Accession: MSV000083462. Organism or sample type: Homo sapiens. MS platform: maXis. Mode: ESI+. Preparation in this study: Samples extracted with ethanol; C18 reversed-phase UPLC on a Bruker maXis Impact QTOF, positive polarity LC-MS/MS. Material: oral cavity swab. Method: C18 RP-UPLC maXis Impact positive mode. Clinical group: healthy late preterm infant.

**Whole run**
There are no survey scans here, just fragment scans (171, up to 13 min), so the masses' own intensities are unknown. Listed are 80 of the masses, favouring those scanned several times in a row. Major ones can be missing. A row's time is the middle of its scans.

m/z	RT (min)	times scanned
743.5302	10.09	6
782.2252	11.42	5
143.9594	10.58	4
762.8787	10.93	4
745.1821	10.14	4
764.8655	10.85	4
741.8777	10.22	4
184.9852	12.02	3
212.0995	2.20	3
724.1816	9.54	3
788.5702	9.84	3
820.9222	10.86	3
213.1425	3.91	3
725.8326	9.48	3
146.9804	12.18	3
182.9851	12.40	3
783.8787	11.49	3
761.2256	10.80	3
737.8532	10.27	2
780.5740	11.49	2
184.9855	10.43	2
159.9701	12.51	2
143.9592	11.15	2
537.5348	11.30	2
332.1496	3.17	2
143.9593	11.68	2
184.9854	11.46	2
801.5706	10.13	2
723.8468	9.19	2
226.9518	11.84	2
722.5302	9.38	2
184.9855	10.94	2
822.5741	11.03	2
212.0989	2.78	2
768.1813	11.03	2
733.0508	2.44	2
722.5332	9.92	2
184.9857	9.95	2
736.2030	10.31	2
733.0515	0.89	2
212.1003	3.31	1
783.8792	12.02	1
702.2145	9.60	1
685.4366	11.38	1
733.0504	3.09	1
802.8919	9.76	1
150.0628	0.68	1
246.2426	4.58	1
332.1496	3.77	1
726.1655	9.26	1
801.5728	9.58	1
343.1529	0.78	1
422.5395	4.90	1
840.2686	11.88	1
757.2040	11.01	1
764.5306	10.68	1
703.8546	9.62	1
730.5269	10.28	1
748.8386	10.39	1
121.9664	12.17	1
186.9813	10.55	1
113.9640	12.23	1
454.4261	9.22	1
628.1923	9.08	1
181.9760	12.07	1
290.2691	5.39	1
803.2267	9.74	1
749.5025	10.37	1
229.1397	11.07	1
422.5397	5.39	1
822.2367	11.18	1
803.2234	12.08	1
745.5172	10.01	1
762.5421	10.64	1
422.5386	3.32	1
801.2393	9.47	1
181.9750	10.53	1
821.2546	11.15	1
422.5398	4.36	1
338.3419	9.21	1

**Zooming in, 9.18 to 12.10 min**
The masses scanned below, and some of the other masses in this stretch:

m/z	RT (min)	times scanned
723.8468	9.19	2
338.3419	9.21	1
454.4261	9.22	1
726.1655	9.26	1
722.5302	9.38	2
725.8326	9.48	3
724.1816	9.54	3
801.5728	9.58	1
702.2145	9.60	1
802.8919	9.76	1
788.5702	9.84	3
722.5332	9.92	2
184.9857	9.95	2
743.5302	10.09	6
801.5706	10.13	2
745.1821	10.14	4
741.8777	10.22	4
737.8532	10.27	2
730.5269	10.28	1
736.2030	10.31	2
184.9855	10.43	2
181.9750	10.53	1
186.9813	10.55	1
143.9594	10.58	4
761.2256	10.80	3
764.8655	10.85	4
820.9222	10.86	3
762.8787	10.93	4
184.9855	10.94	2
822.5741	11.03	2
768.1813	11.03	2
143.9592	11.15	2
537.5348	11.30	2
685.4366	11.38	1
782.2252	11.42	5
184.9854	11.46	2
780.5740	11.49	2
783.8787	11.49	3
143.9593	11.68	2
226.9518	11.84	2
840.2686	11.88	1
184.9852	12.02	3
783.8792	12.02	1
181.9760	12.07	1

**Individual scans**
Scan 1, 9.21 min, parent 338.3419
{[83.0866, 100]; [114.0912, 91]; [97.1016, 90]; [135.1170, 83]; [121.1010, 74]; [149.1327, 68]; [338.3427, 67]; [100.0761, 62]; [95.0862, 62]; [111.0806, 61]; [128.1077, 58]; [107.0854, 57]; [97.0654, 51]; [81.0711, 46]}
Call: C22H44NO+; most likely C22H43NO as [M+H]+. No structure assigned. Class: Fatty Acyls.
Fragment ions:
- m/z 81.0711 C6H9+
- m/z 83.0866 C6H11+
- m/z 95.0862 C7H11+
- m/z 97.0654 C6H9O+
- m/z 97.1016 C7H13+
- m/z 100.0761 C5H10NO+
- m/z 107.0854 C8H11+
- m/z 111.0806 C7H11O+
- m/z 114.0912 C6H12NO+
- m/z 121.1010 C9H13+
- m/z 128.1077 C7H14NO+
- m/z 135.1170 C10H15+
- m/z 149.1327 C11H17+
- m/z 338.3427 C22H44NO+ (precursor)

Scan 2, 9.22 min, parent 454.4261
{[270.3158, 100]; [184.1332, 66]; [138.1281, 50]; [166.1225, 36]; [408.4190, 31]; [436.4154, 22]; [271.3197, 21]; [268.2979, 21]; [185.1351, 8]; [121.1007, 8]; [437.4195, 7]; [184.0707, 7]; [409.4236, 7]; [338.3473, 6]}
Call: Tentatively 10-(octadecylamino)-10-oxodecanoic acid, CCCCCCCCCCCCCCCCCCNC(=O)CCCCCCCCC(=O)O or a related isomer (C28H55NO3, [M+H]+). Class: Fatty Acyls.
Fragment ions:
- m/z 121.1007 C9H13+
- m/z 138.1281 C9H16N+
- m/z 166.1225 C10H16NO+
- m/z 184.1332 C10H18NO2+
- m/z 268.2979 C18H38N+
- m/z 270.3158 C18H40N+
- m/z 408.4190 C27H54NO+
- m/z 436.4154 C28H54NO2+

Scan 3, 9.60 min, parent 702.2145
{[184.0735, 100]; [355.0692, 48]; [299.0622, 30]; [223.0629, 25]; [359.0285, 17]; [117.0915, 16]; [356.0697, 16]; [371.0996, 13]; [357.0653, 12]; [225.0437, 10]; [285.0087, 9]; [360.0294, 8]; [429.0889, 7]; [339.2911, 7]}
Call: Likely siloxane background ion.

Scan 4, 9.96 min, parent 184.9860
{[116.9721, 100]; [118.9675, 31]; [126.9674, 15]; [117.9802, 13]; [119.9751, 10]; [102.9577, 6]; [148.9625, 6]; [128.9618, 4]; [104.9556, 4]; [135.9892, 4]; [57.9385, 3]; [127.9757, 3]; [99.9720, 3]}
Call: Likely inorganic or metal-containing ion.

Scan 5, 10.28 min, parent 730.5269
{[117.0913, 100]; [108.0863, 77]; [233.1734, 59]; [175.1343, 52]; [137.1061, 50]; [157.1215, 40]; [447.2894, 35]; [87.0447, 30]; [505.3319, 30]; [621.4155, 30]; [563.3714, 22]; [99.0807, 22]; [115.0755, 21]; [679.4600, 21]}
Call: Low-mass fragments fit 87.0447 C4H7O2+. No confident formula. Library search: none.

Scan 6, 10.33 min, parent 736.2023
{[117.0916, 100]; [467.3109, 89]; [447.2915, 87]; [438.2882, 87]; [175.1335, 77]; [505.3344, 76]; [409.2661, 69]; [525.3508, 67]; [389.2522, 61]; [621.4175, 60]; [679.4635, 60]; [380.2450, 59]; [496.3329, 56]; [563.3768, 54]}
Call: No confident formula. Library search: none.

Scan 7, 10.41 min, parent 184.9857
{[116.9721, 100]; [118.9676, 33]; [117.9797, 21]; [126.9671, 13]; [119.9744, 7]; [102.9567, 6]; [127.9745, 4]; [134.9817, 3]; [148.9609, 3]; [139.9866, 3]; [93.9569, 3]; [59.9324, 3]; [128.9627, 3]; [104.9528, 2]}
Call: Likely inorganic or metal-containing ion.

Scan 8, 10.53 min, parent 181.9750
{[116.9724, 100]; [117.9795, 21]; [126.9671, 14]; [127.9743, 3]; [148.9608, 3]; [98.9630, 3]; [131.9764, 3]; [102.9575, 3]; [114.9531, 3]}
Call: Likely inorganic or metal-containing ion.

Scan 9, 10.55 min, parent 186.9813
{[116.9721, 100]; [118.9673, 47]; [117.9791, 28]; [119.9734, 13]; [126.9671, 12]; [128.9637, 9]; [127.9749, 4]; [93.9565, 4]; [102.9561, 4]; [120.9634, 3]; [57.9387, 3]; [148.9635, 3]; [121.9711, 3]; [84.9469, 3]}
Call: Likely inorganic or metal-containing ion.

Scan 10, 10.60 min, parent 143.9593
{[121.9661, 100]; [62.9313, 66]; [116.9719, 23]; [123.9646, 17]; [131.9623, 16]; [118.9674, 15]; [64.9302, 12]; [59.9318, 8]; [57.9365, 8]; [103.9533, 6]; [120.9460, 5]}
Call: Likely inorganic or metal-containing ion.

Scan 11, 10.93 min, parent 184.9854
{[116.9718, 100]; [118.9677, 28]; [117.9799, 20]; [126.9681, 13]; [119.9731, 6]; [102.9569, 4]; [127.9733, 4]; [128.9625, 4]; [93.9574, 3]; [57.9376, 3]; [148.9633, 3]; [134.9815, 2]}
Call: Likely inorganic or metal-containing ion.

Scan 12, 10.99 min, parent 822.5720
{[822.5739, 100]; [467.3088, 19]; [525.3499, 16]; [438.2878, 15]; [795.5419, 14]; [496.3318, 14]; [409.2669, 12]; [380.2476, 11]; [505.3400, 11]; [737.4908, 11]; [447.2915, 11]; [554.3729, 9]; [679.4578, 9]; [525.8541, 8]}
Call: No confident formula. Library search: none.

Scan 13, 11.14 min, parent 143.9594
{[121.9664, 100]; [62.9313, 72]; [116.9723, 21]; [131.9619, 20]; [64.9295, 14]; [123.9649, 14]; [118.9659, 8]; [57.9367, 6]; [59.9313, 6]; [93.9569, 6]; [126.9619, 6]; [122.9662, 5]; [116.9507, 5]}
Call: Likely inorganic or metal-containing ion.

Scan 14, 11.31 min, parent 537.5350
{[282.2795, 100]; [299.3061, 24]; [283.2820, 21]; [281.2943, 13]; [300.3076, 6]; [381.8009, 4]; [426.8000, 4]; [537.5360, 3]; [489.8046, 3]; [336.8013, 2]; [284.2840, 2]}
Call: Tentatively N-[2-(hexadecanoylamino)ethyl]hexadecanamide, CCCCCCCCCCCCCCCC(=O)NCCNC(=O)CCCCCCCCCCCCCCC or a related isomer (C34H68N2O2, [M+H]+). Class: Fatty Acyls. A better scan would help confirm this.
Fragment ions:
- m/z 281.2943 C18H37N2+
- m/z 282.2795 C18H36NO+
- m/z 299.3061 C18H39N2O+
- m/z 537.5360 C34H69N2O2+ (precursor)

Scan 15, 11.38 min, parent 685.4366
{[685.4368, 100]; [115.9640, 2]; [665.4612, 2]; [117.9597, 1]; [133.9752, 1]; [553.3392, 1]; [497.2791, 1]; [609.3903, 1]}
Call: [M+Na]+ of C42H63O4P, probably Tris(2,4-di-tert-butylphenyl)phosphate, CC(C)(C)c1ccc(OP(=O)(Oc2ccc(C(C)(C)C)cc2C(C)(C)C)Oc2ccc(C(C)(C)C)cc2C(C)(C)C)c(C(C)(C)C)c1. Class: Organic phosphoric acids and derivatives. Another ion of the same compound would help confirm this.

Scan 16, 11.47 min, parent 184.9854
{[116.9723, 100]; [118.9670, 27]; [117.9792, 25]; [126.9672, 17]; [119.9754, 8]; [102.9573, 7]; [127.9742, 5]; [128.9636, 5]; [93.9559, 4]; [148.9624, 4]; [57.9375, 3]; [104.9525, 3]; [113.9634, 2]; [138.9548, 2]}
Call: Likely inorganic or metal-containing ion.

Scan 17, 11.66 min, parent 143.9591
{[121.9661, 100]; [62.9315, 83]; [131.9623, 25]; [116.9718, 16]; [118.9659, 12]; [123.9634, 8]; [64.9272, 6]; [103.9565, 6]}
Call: Likely inorganic or metal-containing ion.

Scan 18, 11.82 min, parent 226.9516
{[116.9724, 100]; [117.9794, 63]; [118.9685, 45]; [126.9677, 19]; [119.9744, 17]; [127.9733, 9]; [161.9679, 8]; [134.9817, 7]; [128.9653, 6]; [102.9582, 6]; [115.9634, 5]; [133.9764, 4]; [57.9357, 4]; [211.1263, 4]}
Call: Likely salt cluster ion.

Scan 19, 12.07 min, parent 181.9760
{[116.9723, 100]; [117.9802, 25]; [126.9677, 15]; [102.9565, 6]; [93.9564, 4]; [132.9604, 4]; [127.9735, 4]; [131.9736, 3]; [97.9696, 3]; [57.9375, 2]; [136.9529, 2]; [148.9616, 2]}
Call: Likely inorganic or metal-containing ion.

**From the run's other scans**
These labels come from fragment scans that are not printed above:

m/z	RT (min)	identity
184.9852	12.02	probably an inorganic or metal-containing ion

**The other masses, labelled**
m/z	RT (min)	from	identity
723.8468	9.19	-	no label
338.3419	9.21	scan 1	probably C22H43NO [M+H]+
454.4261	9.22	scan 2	tentatively 10-(octadecylamino)-10-oxodecanoic acid or an isomer, C28H55NO3 [M+H]+, usually a lab contaminant
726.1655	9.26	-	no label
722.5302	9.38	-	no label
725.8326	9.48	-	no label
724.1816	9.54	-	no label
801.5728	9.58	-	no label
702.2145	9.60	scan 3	probably a siloxane background ion
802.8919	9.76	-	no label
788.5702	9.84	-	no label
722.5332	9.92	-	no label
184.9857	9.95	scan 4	probably an inorganic or metal-containing ion
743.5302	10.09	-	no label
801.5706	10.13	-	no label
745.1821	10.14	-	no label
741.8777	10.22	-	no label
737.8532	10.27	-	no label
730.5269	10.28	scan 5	no label
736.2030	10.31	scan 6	no label
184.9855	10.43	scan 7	probably an inorganic or metal-containing ion
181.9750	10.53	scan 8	probably an inorganic or metal-containing ion
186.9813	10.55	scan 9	probably an inorganic or metal-containing ion
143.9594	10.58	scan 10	probably an inorganic or metal-containing ion
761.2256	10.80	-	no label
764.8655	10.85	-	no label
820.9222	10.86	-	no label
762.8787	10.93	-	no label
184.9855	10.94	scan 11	probably an inorganic or metal-containing ion
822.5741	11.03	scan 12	no label
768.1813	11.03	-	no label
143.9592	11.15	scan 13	probably an inorganic or metal-containing ion
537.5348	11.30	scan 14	tentatively N-[2-(hexadecanoylamino)ethyl]hexadecanamide or an isomer, C34H68N2O2 [M+H]+, usually a lab contaminant
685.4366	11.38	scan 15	likely Tris(2,4-di-tert-butylphenyl)phosphate, C42H63O4P [M+Na]+, usually a lab contaminant
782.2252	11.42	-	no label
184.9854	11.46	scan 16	probably an inorganic or metal-containing ion
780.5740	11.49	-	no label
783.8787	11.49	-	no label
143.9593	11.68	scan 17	probably an inorganic or metal-containing ion
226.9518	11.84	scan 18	probably a salt cluster ion
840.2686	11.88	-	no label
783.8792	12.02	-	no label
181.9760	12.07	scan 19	probably an inorganic or metal-containing ion